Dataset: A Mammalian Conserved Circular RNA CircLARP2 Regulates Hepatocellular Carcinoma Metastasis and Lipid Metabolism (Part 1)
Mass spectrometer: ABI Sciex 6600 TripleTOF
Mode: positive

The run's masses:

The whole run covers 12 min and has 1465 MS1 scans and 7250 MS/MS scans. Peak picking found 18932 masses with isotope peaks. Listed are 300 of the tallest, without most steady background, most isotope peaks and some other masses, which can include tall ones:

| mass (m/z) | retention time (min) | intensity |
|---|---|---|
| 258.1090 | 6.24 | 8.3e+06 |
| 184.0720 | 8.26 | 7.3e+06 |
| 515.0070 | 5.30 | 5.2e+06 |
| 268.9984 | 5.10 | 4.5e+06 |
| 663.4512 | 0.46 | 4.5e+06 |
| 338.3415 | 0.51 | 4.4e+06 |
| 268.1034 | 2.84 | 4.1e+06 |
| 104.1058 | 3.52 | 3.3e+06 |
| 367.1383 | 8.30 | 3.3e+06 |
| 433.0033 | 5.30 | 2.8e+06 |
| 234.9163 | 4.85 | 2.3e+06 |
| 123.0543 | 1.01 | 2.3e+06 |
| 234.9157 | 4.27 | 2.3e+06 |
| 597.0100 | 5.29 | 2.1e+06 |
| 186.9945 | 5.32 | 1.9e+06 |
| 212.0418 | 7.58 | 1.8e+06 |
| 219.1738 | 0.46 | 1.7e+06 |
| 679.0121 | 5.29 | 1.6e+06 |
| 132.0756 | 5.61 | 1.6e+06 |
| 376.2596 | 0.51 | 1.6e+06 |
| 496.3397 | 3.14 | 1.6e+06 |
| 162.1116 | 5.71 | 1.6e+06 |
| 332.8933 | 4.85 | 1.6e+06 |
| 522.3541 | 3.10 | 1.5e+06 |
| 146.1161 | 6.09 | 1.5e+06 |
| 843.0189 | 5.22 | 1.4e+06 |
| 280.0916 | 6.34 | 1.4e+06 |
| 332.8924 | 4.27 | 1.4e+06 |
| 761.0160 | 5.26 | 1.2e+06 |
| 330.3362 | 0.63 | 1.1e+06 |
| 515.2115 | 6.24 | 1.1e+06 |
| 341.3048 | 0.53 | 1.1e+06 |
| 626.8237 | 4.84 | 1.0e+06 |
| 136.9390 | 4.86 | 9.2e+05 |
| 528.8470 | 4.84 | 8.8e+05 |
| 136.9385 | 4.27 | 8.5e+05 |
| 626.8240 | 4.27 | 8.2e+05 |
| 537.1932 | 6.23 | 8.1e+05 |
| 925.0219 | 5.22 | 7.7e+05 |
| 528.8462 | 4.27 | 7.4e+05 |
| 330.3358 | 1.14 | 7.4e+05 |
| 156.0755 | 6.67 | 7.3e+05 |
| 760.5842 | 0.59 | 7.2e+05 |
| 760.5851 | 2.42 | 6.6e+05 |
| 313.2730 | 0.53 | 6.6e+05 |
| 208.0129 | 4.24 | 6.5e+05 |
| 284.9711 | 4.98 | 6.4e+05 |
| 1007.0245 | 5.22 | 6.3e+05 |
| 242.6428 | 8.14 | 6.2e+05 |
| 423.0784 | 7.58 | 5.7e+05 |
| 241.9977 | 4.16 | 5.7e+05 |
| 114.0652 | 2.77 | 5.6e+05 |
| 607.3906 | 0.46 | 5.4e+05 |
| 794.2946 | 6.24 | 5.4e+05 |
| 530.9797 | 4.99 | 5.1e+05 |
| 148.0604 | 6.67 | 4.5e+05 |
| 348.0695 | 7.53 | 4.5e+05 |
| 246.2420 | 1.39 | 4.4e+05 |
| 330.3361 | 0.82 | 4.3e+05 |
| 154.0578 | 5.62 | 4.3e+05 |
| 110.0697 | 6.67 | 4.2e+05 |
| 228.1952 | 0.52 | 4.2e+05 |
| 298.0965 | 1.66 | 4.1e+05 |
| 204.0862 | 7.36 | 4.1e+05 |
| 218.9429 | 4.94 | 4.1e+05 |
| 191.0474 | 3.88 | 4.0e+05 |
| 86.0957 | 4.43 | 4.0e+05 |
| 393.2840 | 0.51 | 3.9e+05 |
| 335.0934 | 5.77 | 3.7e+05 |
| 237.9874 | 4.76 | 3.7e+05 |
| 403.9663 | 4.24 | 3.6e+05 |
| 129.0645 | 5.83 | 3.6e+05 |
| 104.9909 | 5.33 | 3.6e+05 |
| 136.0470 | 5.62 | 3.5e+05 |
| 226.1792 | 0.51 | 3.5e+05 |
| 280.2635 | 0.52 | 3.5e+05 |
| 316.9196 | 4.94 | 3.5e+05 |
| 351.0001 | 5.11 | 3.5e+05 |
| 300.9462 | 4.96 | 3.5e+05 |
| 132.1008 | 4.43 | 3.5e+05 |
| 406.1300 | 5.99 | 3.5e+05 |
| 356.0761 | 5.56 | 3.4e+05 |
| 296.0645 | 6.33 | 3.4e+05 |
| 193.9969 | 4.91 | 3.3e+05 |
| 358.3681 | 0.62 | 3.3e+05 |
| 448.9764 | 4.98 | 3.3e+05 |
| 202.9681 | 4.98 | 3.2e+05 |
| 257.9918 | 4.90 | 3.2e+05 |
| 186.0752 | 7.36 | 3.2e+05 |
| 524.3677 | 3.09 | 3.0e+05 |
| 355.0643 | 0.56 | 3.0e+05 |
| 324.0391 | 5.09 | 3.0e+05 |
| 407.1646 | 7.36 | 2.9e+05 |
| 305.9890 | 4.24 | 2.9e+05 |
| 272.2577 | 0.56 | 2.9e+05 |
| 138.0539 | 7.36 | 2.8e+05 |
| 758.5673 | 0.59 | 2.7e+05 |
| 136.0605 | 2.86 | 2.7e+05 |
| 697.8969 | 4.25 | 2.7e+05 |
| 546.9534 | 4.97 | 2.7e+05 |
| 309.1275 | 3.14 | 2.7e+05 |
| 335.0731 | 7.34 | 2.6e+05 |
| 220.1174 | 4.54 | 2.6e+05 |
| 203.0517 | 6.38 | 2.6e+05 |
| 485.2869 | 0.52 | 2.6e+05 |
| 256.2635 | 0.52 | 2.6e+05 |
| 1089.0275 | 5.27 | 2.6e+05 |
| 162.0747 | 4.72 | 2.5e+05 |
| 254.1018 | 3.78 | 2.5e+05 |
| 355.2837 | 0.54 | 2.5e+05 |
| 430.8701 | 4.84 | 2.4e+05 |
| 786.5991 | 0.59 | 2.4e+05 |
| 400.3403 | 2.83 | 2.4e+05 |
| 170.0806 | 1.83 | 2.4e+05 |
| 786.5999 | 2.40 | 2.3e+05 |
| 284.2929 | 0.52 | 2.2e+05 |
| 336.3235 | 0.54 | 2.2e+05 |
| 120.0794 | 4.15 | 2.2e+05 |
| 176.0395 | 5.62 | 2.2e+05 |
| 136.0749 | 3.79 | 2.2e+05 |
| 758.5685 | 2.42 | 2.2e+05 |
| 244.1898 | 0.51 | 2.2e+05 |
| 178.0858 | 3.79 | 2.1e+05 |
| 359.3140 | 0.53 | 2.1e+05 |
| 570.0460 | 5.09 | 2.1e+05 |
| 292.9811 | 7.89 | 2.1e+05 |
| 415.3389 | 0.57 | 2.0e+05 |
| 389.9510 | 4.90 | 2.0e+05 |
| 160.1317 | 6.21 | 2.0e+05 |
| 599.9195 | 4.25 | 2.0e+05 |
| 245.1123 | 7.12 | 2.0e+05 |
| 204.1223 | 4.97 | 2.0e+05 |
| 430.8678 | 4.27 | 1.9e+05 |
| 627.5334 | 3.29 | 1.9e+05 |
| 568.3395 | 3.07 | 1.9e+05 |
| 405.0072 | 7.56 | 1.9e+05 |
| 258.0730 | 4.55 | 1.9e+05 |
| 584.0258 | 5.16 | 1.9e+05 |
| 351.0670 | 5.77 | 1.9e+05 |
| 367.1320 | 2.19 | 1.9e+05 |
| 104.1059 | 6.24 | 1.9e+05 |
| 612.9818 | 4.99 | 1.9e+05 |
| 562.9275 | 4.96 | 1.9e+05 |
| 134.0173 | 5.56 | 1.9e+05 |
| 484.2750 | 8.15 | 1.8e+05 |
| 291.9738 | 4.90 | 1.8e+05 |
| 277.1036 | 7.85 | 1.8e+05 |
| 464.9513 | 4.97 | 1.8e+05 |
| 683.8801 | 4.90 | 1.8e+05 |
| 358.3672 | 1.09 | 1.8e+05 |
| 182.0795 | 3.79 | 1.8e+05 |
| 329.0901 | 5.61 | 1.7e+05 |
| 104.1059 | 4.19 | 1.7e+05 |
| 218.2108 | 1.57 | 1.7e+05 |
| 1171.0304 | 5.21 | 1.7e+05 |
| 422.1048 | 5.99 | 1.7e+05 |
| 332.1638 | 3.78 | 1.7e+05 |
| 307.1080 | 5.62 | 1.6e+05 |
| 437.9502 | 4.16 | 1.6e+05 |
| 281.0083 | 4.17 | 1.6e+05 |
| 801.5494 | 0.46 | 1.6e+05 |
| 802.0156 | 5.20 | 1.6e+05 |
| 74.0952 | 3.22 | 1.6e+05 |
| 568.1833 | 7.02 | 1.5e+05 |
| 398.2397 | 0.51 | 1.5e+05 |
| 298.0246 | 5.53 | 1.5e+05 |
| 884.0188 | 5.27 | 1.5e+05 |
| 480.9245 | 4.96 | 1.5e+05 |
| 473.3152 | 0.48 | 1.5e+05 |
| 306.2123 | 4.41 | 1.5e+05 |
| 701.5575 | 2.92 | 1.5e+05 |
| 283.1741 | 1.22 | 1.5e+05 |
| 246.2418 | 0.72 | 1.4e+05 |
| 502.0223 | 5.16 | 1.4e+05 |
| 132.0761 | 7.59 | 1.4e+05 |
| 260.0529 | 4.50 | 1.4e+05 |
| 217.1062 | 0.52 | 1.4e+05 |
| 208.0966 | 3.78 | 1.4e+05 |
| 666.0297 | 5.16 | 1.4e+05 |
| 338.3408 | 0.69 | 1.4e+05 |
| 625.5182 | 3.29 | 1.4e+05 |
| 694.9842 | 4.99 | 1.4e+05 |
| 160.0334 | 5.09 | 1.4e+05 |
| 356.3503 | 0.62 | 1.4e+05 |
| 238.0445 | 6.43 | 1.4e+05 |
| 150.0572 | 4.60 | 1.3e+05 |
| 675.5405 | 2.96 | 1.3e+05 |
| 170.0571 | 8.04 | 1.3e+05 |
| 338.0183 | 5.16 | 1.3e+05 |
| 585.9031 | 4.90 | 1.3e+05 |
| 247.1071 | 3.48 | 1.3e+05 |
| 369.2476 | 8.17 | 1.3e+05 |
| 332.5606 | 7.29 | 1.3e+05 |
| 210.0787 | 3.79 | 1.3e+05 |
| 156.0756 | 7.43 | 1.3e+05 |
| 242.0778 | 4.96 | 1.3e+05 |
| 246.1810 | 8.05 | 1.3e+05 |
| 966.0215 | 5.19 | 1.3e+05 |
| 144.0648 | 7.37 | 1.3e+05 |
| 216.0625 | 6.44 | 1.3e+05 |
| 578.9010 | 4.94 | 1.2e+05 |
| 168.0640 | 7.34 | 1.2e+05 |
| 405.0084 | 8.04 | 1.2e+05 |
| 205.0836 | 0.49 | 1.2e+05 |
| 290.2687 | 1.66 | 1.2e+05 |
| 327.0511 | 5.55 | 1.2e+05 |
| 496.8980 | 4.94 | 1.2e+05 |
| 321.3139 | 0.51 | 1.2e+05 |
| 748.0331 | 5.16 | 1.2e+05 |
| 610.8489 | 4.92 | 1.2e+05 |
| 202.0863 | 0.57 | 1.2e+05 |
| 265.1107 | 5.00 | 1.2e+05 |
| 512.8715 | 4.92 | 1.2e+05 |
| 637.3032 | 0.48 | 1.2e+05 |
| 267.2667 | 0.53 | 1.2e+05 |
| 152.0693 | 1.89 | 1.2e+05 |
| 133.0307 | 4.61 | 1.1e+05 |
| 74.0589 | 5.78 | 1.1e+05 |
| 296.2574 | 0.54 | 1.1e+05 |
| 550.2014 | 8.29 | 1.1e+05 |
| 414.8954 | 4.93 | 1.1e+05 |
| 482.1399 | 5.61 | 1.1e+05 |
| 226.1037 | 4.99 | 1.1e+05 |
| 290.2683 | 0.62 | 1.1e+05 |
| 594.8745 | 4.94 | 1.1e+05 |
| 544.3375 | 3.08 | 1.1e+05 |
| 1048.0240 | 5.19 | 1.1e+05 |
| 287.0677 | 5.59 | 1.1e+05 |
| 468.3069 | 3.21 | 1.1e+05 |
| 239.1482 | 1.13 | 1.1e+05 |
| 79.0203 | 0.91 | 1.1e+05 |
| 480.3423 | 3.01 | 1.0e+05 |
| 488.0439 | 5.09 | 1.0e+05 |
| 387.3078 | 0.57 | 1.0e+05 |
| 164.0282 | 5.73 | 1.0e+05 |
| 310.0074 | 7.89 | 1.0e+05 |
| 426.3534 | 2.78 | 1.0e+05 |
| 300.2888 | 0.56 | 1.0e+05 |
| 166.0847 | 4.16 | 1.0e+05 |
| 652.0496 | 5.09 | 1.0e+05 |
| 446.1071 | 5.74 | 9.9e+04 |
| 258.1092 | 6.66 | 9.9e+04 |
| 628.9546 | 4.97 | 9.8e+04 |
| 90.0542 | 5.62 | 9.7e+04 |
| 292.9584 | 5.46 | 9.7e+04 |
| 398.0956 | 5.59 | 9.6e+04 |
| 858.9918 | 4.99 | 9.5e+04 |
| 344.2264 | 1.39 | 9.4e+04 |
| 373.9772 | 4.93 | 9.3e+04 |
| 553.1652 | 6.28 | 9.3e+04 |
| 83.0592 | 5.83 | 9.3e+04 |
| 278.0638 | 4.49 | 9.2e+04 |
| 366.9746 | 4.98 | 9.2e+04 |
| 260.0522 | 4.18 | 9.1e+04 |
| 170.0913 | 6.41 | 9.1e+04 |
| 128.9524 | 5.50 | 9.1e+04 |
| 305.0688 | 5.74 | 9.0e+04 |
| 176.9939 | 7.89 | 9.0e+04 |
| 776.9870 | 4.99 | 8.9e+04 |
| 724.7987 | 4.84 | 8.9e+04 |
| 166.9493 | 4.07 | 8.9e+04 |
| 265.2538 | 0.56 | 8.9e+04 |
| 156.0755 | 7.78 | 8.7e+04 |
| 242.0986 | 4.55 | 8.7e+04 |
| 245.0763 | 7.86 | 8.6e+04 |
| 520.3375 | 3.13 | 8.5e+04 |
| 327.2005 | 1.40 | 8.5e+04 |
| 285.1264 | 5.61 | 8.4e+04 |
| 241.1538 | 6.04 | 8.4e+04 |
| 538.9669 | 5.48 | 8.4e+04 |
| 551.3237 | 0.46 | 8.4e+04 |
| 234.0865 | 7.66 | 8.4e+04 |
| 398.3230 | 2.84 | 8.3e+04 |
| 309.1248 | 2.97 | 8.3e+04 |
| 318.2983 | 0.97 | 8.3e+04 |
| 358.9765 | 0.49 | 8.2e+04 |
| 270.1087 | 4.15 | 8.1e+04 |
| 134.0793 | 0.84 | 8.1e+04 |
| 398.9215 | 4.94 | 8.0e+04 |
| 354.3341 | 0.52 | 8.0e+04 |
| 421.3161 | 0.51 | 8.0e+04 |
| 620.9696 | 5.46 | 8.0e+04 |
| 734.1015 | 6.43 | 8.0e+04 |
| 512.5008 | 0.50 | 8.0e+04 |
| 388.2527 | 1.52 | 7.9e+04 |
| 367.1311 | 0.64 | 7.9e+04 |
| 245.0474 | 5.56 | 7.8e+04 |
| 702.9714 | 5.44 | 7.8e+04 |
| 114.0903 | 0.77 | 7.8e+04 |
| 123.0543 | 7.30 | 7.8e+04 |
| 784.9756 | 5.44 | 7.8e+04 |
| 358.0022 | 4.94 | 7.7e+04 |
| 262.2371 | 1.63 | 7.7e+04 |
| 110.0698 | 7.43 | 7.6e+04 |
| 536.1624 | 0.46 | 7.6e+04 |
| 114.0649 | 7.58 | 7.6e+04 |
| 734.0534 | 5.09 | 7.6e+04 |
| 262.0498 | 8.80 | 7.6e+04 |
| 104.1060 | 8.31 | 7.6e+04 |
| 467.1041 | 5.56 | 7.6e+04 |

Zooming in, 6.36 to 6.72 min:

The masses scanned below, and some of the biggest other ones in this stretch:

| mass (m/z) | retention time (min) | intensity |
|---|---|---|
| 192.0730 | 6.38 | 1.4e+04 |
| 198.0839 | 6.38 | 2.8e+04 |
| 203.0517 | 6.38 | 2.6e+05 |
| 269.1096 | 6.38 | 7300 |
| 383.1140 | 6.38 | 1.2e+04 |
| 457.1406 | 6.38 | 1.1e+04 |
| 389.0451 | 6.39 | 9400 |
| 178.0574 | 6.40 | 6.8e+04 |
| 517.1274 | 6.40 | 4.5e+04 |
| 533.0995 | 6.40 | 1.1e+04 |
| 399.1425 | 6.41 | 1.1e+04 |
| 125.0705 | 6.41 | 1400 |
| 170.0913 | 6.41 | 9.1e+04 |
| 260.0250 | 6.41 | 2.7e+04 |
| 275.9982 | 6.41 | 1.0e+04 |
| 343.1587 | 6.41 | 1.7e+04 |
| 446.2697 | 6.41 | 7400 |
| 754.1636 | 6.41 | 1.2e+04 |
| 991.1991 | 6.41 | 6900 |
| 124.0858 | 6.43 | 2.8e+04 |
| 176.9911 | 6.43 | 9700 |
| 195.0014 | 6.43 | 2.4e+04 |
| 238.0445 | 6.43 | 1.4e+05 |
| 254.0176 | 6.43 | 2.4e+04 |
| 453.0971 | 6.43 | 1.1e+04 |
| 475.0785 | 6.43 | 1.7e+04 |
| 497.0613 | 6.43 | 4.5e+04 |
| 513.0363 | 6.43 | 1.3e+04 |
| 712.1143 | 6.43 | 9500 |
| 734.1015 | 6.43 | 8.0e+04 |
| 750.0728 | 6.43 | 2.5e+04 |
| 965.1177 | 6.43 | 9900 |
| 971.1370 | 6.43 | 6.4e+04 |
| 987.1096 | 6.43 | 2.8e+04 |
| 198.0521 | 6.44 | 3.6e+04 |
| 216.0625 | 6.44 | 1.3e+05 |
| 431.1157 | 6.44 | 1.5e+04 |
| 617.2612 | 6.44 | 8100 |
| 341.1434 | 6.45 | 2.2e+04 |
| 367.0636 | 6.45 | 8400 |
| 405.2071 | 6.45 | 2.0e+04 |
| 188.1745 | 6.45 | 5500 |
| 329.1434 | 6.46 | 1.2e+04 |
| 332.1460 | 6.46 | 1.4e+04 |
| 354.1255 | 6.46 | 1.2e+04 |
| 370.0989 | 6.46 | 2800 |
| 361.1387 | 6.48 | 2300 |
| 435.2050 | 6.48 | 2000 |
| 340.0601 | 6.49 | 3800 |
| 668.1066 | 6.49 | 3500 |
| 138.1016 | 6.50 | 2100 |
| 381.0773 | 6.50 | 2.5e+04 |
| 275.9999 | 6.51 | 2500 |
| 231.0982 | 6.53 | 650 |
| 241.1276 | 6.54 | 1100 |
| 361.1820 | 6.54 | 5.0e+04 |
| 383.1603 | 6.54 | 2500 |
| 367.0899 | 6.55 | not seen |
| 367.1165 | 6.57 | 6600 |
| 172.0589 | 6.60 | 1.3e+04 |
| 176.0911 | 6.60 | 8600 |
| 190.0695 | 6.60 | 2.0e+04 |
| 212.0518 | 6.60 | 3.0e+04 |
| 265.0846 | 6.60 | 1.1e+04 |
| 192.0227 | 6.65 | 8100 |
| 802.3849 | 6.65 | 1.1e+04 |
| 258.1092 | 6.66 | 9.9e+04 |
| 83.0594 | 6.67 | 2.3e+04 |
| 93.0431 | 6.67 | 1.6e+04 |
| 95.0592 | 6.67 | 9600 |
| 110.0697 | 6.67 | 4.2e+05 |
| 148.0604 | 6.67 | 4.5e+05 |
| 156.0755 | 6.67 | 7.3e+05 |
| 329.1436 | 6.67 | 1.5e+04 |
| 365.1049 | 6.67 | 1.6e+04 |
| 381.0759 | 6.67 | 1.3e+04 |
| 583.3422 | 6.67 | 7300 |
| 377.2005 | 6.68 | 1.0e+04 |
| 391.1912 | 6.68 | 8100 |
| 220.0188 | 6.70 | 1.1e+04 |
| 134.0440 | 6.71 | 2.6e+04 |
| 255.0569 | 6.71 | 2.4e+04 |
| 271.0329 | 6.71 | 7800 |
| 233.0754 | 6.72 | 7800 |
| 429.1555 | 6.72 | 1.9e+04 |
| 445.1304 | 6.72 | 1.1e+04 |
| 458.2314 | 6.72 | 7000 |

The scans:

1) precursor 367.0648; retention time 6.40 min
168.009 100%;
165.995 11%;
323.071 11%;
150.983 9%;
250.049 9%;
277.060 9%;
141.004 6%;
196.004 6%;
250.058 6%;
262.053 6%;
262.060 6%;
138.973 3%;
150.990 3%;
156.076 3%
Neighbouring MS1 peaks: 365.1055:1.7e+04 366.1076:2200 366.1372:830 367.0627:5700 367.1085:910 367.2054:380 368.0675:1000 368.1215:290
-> No annotation.

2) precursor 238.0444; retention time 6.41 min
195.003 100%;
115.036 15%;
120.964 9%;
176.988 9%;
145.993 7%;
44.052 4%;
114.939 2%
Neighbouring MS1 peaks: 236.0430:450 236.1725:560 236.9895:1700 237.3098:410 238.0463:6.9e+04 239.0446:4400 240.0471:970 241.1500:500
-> Tentatively glycerol-3-phosphoethanolamine, NCCOP(=O)(O)OCC(O)CO (C5H14NO6P, [M+Na]+). Confidence 0.60.
Chance of each structure for C5H14NO6P [M+Na]+: glycerol-3-phosphoethanolamine, NCCOP(=O)(O)OCC(O)CO, p=0.60 | not listed, p=0.40
Peak assignments: 115.036 = C3H8NaO3+ | 195.003 = C3H9NaO6P+

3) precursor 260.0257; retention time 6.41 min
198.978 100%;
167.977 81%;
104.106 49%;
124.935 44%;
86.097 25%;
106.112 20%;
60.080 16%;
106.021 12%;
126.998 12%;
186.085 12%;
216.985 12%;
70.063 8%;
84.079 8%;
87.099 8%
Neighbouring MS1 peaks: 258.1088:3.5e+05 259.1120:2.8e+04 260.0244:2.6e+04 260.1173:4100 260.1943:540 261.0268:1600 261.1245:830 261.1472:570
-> Appears at about the same time as scan 2, and the two masses fit one molecule, C5H14NO6P, as [M+Na]+ there and [M+2Na-H]+ here. Without that clue: No confident match or formula.

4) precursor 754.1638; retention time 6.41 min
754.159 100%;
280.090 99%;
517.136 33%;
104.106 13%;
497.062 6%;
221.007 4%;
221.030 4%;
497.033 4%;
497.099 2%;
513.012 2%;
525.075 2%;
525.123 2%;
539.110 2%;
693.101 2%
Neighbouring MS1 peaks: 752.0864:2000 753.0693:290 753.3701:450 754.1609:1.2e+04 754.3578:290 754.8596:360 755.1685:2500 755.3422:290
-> By mass alone: 104.106 C5H14NO+. Candidate ion formulas, none certain: C46H28NO10+ 0.17; C35H32NO18+ 0.15.

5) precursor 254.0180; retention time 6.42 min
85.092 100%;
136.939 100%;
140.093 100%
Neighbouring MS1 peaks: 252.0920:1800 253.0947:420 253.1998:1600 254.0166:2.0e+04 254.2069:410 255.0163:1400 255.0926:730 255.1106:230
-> Appears at about the same time as scan 2, and the two masses fit one molecule, C5H14NO6P, as [M+Na]+ there and [M+K]+ here. That would make the ion C5H14KNO6P+.

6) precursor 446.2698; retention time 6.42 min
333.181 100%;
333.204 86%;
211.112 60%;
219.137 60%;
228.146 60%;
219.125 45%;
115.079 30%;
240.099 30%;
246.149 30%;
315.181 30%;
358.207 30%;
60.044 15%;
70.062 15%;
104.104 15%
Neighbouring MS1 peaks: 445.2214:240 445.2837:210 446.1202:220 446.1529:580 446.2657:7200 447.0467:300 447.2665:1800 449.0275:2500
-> By mass alone: 60.044 C2H6NO+.

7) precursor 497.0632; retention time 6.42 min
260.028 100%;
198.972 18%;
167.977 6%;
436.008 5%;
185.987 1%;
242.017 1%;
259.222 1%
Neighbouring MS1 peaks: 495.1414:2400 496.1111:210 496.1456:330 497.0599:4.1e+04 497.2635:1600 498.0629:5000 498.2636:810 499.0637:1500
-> Candidate ion formulas, none certain: C12H22N2O17P+ 0.09.

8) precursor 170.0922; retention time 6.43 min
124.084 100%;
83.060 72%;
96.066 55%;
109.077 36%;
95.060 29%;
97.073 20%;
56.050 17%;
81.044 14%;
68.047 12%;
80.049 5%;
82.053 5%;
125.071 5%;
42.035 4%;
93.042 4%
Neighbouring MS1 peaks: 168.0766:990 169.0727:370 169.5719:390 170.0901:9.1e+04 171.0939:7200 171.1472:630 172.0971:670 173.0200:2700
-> [M+H]+ of C7H11N3O2, probably 1-Methyl-L-histidine, Cn1cnc(CC(N)C(=O)O)c1.

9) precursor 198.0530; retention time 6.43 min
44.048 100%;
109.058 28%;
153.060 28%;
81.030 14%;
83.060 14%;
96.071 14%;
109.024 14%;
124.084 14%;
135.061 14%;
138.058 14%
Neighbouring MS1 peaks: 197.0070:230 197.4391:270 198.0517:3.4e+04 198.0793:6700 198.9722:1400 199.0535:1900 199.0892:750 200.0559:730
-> The ion is C5H13NO5P+. Another ion of the same compound would help confirm this. Much of the strong signal is not assigned to this ion.

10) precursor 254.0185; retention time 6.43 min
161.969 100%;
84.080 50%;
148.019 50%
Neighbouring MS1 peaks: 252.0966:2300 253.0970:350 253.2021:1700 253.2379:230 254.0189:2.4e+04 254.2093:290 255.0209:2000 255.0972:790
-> Appears at about the same time as scan 2, and the two masses fit one molecule, C5H14NO6P, as [M+Na]+ there and [M+K]+ here. The ion is then C5H14KNO6P+.

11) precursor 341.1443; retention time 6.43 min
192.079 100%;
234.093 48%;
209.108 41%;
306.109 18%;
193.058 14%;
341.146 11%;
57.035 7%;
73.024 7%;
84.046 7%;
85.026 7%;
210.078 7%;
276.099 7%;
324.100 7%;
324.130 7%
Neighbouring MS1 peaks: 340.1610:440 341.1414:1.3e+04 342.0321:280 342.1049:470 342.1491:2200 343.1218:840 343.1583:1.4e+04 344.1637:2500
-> Precursor loses H2O + NH3 to 306.109. By mass alone: 84.046 C4H6NO+, 57.035 C3H5O+.

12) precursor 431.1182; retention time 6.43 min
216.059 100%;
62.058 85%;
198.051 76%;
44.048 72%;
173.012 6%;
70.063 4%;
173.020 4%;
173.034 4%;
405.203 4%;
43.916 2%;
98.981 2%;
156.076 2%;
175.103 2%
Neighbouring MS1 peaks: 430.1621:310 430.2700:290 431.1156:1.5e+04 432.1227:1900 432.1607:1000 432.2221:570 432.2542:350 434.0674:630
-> Comes out with scan 2, and together they fit one molecule, C5H14NO6P, as [M+Na]+ there and [2M+H]+ here. That would make the ion C10H29N2O12P2+.
Peak assignments: 44.048 = C2H6N+ | 198.051 = C5H13NO5P+

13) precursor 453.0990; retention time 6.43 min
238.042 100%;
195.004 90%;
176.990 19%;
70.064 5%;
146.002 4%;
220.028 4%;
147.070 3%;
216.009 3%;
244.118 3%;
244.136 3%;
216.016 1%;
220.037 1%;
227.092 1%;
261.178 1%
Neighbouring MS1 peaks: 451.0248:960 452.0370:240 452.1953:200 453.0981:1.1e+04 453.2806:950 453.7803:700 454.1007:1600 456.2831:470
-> Appears at about the same time as scan 2, and together they fit one molecule, C5H14NO6P, as [M+Na]+ there and [2M+Na]+ here. That would make the ion C10H28N2NaO12P2+.
Peak assignments: 70.064 = C4H8N+

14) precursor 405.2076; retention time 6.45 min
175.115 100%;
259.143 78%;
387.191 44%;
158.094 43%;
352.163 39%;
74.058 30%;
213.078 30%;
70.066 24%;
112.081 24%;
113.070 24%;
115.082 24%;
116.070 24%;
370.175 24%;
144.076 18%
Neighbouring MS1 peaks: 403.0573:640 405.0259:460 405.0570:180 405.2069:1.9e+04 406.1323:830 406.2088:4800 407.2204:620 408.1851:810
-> By mass alone: 116.070 C5H10NO2+, 70.066 C4H8N+. Possible markers: 70.066 (proline immonium).

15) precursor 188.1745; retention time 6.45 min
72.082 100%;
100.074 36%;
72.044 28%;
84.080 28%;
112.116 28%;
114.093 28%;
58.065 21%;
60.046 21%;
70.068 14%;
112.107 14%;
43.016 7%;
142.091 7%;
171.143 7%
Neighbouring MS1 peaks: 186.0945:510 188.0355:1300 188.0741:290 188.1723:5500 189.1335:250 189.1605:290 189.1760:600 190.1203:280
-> [M+H]+ of C9H21N3O; a weak lead is N1-Acetylspermidine, CC(=O)NCCCNCCCCN or something close to it. Confidence 0.59. Likely class: Carboximidic acids and derivatives. A better scan would help confirm this.
Chance of each structure for C9H21N3O [M+H]+: N1-Acetylspermidine, CC(=O)NCCCNCCCCN, p=0.47 | 5-amino-N-(4-aminobutyl)pentanamide, NCCCCNC(=O)CCCCN, p=0.04 | not listed, p=0.49
Peak assignments: 58.065 = C3H8N+ | 72.044 = C3H6NO+ | 72.082 = C4H10N+ | 84.080 = C5H10N+

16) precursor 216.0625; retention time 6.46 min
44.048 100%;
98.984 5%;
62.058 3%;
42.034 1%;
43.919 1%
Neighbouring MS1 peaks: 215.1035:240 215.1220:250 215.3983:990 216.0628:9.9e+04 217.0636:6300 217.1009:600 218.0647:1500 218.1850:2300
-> Elutes with scan 2, and together they fit one molecule, C5H14NO6P, as [M+Na]+ there and [M+H]+ here. [M+H]+ of C5H14NO6P, probably glycerol-3-phosphoethanolamine, NCCOP(=O)(O)OCC(O)CO. Confidence 0.77.
Chance of each structure for C5H14NO6P [M+H]+: glycerol-3-phosphoethanolamine, NCCOP(=O)(O)OCC(O)CO, p=0.77 | not listed, p=0.23
Peak assignments: 44.048 = C2H6N+ | 98.984 = H4O4P+

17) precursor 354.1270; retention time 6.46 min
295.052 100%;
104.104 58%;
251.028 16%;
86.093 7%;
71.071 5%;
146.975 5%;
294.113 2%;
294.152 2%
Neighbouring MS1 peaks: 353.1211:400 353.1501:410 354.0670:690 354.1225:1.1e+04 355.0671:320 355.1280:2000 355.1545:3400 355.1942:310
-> Best ion formula, uncertain: C11H26NNaO8P+. Another ion of the same compound would help confirm this. Much of the strong signal is not assigned to this ion.

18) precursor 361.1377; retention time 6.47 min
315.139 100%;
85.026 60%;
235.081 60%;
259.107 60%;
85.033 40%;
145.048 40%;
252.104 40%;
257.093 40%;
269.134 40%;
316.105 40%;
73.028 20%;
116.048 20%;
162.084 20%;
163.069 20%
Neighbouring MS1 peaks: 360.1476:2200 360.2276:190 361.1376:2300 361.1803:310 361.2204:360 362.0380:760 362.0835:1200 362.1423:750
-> Best ion formula, uncertain: C18H21N2O6+. Much of the strong signal is not assigned to this ion.

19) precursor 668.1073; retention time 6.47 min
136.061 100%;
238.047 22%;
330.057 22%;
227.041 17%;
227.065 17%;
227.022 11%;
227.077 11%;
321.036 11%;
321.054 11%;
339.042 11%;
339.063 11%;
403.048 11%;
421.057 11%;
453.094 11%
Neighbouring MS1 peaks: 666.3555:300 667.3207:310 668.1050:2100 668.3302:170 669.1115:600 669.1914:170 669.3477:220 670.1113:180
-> Candidate ion formulas, none certain: C27H26NO19+ 0.50; C38H23NO9P+ 0.23; C31H26NO14S+ 0.17. Assuming C27H26NO19+: fragment formulas: 403.048 C15H15O13+, 227.077 C7H15O8+, 136.061 C4H10NO4+.

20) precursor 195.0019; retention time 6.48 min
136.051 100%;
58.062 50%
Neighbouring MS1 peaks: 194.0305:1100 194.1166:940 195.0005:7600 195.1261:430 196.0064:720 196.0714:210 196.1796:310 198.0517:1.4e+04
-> The ion is C3H9NaO6P+. May be an in-source fragment. Much of the strong signal is not assigned to this ion.

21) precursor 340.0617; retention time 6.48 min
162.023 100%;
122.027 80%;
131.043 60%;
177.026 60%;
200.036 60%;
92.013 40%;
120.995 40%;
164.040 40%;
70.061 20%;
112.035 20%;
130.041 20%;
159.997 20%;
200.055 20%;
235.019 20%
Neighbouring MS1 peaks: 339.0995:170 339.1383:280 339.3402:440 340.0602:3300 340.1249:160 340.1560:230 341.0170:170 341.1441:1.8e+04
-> Precursor loses C6H12O6 to 159.997.

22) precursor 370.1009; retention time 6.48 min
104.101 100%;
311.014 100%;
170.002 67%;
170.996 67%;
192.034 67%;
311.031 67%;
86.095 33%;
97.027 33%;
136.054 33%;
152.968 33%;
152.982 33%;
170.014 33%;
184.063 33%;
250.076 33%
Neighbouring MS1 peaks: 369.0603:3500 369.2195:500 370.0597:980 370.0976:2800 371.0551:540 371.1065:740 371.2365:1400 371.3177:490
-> Elutes with scan 17, and the two masses fit one molecule, C11H26NO8P, as [M+Na]+ there and [M+K]+ here. That would make the ion C11H26KNO8P+.

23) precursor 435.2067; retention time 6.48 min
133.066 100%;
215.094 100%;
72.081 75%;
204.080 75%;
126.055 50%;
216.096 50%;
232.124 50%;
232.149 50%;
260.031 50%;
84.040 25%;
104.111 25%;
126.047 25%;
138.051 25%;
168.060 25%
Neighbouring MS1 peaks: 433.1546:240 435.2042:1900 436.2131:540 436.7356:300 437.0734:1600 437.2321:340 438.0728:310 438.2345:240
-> Best ion formula, uncertain: C17H31N4O9+. A better scan would help confirm this. Confidence 0.77.
Chance of each structure for C17H30N4O9 [M+H]+: CC(=O)NC1C(NC(=O)CC(NC(=O)C(N)C(C)C)C(=O)O)OC(CO)C(O)C1O (in silico), p=0.08 | CC(=O)NC1C(NC(=O)CC(N)C(=O)NC(C(=O)O)C(C)C)OC(CO)C(O)C1O (in silico), p=0.05 | not listed, p=0.87
Peak assignments: 72.081 = C4H10N+ | 126.055 = C6H8NO2+ | 204.080 = C15H10N+

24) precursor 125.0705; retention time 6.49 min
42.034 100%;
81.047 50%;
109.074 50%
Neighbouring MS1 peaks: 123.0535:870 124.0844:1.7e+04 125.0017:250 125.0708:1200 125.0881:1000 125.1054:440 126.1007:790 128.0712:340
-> Best ion formula, uncertain: C6H9N2O+. Confidence 0.81. The spectrum may be mixed.
Chance of each structure for C6H8N2O [M+H]+: Cn1cnc(CC=O)c1, p=0.12 | 3-(1H-pyrazol-5-yl)prop-1-en-1-ol, OC=CCc1ccn[nH]1, p=0.04 | not listed, p=0.84
Peak assignments: 42.034 = C2H4N+

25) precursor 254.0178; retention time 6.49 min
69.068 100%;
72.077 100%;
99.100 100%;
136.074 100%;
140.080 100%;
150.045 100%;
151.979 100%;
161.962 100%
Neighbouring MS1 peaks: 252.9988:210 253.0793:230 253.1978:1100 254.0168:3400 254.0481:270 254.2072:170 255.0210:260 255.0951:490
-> Elutes with scan 16, and the two masses fit one molecule, C5H14NO6P, as [M+H]+ there and [M+K]+ here. So this ion is probably C5H14KNO6P+.

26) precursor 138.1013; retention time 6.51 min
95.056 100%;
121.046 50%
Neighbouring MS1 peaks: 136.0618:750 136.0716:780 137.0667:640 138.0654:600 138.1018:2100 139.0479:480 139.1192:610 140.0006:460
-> Best ion formula, uncertain: C7H12N3+. A better scan would help confirm this. Much of the strong signal is not assigned to this ion.

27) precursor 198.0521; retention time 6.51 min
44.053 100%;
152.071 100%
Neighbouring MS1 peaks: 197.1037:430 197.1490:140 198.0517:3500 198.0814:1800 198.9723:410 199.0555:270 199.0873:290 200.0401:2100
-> The ion is C5H13NO5P+. Another ion of the same compound would help confirm this. Much of the strong signal is not assigned to this ion.

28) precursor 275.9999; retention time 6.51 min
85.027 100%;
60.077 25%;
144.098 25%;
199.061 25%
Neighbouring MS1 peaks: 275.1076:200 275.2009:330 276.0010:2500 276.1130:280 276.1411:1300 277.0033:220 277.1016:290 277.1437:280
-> Best ion formula, uncertain: C5H13KNNaO6P+. Another ion of the same compound would help confirm this. Confidence 0.74.
Peak assignments: 85.027 = C4H5O2+

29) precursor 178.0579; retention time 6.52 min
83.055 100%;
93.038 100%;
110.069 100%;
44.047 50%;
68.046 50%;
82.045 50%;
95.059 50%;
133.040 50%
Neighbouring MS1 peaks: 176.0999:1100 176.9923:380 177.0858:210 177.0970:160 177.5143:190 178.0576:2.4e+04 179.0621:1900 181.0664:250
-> The ion is C6H9N3NaO2+. Another ion of the same compound would help confirm this. Much of the strong signal is not assigned to this ion.

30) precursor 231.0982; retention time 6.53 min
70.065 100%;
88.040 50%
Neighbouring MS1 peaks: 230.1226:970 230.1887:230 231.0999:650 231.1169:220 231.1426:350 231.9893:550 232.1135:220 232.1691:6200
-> Best ion formula, uncertain: C9H15N2O5+. A better scan would help confirm this. Confidence 0.84. The spectrum may be mixed.
Chance of each structure for C9H14N2O5 [M+H]+: Aspartyl-proline, NC(CC(=O)O)C(=O)N1CCCC1C(=O)O, p=0.18 | not listed, p=0.82
Peak assignments: 70.065 = C4H8N+ | 88.040 = C3H6NO2+

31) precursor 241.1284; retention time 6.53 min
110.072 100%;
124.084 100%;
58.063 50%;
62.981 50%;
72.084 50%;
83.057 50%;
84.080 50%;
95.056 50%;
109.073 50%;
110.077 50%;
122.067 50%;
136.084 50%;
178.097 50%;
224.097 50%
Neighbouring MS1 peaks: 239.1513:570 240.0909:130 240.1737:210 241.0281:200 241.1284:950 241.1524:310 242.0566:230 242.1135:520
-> Best ion formula, uncertain: C10H17N4O3+.

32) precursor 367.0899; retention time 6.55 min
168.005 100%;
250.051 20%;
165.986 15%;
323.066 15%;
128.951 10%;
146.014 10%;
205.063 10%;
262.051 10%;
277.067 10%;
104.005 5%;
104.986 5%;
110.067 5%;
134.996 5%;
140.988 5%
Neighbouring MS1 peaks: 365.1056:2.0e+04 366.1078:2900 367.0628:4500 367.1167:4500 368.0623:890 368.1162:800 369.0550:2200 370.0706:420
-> Candidate ion formulas, none certain: C17H14F3N2O4+ 0.11.

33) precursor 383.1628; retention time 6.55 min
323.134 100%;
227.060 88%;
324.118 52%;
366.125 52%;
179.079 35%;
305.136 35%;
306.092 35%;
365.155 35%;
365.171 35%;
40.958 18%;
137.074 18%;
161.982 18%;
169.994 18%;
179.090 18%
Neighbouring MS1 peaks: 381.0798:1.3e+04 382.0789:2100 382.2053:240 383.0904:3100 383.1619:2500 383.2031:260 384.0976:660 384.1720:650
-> C13H24N6NaO6+; most likely C13H24N6O6 as [M+Na]+. No structure assigned. Another ion of the same compound would help confirm this. Confidence 0.86. The spectrum may be mixed.
Peak assignments: 179.079 = C7H12N2NaO2+ | 305.136 = C13H17N6O3+ | 323.134 = C12H20N4NaO5+ | 324.118 = C12H19N3NaO6+ | 365.155 = C13H22N6NaO5+

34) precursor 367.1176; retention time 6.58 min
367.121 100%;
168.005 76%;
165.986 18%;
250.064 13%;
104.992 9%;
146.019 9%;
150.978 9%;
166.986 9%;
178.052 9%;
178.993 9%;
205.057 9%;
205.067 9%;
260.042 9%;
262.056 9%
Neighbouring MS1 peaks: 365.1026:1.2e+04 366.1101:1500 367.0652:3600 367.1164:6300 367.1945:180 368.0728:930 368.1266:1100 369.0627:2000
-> Best ion formula, uncertain: C14H19N6O4S+. Another ion of the same compound would help confirm this. Confidence 0.82.
Peak assignments: 146.019 = C3H4N3O4+ | 178.052 = C6H12NO3S+ | 250.064 = C11H12N3O2S+ | 260.042 = C10H6N5O4+ | 262.056 = C10H8N5O4+ | 367.121 = C14H19N6O4S+ (precursor)

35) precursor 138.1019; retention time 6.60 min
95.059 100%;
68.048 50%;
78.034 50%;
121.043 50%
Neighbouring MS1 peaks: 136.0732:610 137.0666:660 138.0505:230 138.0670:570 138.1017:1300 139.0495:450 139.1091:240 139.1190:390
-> Best ion formula, uncertain: C7H12N3+. Confidence 0.79.
Peak assignments: 78.034 = C5H4N+ | 95.059 = C5H7N2+

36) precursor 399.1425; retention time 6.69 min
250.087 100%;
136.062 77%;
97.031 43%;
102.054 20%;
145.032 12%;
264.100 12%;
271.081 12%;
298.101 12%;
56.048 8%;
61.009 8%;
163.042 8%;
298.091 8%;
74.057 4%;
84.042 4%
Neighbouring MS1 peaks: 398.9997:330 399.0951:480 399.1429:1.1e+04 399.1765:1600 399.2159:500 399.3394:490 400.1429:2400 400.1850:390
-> The ion is C15H23N6O5S+. Confidence 1.00.
Peak assignments: 102.054 = C4H8NO2+ | 136.062 = C5H6N5+ | 145.032 = C6H9O2S+ | 163.042 = C6H11O3S+ | 264.100 = C9H18N3O4S+ | 298.091 = C14H12N5O3+

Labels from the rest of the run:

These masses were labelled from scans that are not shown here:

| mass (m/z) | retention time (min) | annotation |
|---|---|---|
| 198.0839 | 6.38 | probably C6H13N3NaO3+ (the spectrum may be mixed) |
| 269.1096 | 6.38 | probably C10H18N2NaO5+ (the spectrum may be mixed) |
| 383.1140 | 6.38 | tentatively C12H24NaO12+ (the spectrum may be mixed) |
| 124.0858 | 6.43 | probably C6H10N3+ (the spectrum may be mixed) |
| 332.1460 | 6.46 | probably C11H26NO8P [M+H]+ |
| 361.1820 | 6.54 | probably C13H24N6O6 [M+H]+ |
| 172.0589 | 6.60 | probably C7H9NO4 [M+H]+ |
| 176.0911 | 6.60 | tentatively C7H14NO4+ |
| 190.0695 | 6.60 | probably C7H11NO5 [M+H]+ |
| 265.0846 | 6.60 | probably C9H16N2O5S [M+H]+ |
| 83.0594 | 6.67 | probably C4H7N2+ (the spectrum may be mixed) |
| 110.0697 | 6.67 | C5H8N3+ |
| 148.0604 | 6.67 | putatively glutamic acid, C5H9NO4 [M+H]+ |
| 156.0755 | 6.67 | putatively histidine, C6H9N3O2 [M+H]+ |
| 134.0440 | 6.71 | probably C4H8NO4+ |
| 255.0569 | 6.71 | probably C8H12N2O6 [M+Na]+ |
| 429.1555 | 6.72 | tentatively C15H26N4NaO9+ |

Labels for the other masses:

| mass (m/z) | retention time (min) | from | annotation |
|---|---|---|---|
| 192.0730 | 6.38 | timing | probably [M+Na]+ of the molecule that gives 170.0913 (likely 1-Methyl-L-histidine) |
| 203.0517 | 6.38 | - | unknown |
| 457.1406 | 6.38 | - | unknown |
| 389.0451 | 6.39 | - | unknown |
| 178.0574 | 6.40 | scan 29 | probably C6H9N3NaO2+ (the spectrum may be mixed) |
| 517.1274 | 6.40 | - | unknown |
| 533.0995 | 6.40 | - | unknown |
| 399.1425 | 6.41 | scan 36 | C15H23N6O5S+ |
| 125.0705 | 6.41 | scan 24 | tentatively C6H9N2O+ (the spectrum may be mixed) |
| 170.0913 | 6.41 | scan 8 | likely 1-Methyl-L-histidine, C7H11N3O2 [M+H]+ |
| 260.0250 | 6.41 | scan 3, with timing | probably [M+2Na-H]+ of the molecule that gives 216.0625 (likely glycerol-3-phosphoethanolamine) |
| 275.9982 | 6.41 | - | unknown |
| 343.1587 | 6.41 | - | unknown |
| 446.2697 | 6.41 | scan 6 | unknown |
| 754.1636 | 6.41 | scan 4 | unknown |
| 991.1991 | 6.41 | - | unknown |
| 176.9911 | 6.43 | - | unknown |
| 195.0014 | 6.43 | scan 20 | probably C3H9NaO6P+ (the spectrum may be mixed) |
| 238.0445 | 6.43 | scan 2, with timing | probably [M+Na]+ of the molecule that gives 216.0625 (likely glycerol-3-phosphoethanolamine) |
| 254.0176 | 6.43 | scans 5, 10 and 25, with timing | probably [M+K]+ of the molecule that gives 216.0625 (likely glycerol-3-phosphoethanolamine) |
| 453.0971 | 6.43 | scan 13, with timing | probably [2M+Na]+ of the molecule that gives 216.0625 (likely glycerol-3-phosphoethanolamine) |
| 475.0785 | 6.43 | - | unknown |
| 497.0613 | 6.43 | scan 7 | unknown |
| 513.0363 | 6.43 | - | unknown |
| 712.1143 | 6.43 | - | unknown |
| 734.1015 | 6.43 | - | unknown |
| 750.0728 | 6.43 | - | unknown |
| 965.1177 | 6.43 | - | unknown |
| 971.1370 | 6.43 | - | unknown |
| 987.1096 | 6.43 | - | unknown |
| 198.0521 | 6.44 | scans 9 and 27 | probably C5H13NO5P+ (the spectrum may be mixed) |
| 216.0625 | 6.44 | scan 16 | likely glycerol-3-phosphoethanolamine, C5H14NO6P [M+H]+ |
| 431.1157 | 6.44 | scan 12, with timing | probably [2M+H]+ of the molecule that gives 216.0625 (likely glycerol-3-phosphoethanolamine) |
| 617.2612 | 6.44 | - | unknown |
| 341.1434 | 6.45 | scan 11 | unknown |
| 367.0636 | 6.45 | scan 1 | unknown |
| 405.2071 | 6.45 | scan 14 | unknown |
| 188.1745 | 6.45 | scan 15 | tentatively N1-Acetylspermidine or an isomer, C9H21N3O [M+H]+ |
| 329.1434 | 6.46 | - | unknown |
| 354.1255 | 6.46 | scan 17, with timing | probably [M+Na]+ of the molecule that gives 332.1460 (C11H26NO8P) |
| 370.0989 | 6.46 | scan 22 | tentatively C11H26KNO8P+ |
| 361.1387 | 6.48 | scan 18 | tentatively C18H21N2O6+ (the spectrum may be mixed) |
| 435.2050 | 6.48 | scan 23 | tentatively C17H31N4O9+ |
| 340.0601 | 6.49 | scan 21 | unknown |
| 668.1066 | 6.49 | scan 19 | unknown |
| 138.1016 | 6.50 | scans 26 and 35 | tentatively C7H12N3+ (the spectrum may be mixed) |
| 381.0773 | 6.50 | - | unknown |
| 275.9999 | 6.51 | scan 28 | tentatively C5H13KNNaO6P+ |
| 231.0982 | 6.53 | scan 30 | tentatively C9H15N2O5+ (the spectrum may be mixed) |
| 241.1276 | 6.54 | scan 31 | tentatively C10H17N4O3+ |
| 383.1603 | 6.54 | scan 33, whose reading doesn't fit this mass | unknown |
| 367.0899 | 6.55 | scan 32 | unknown |
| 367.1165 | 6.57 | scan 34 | tentatively C14H19N6O4S+ |
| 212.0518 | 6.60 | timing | probably [M+Na]+ of the molecule that gives 190.0695 (C7H11NO5) |
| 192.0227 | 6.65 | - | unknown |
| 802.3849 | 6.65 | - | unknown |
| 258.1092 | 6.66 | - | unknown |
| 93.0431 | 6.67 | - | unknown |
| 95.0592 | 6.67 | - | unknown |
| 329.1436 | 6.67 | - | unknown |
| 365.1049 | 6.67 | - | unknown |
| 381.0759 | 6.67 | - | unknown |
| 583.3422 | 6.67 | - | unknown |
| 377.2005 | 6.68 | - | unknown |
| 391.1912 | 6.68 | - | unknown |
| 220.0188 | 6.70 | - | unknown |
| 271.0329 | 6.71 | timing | probably [M+K]+ of the molecule that gives 255.0569 (C8H12N2O6) |
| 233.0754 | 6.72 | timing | probably [M+H]+ of the molecule that gives 255.0569 (C8H12N2O6) |
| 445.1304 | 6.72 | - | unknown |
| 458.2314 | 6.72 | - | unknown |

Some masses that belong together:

- At 6.41 min, 2 masses probably come from one molecule, likely 1-Methyl-L-histidine (C7H11N3O2): 170.0913 [M+H]+ and 192.0730 [M+Na]+.
- At 6.44 min, 6 masses probably come from one molecule, likely glycerol-3-phosphoethanolamine (C5H14NO6P): 216.0625 [M+H]+, 238.0445 [M+Na]+, 254.0176 [M+K]+, 260.0250 [M+2Na-H]+, 431.1157 [2M+H]+ and 453.0971 [2M+Na]+.
- At 6.46 min, 2 masses probably come from one molecule, C11H26NO8P: 332.1460 [M+H]+ and 354.1255 [M+Na]+.
- At 6.60 min, 2 masses probably come from one molecule, C7H11NO5: 190.0695 [M+H]+ and 212.0518 [M+Na]+.
- At 6.71 min, 3 masses probably come from one molecule, C8H12N2O6: 255.0569 [M+Na]+, 233.0754 [M+H]+ and 271.0329 [M+K]+.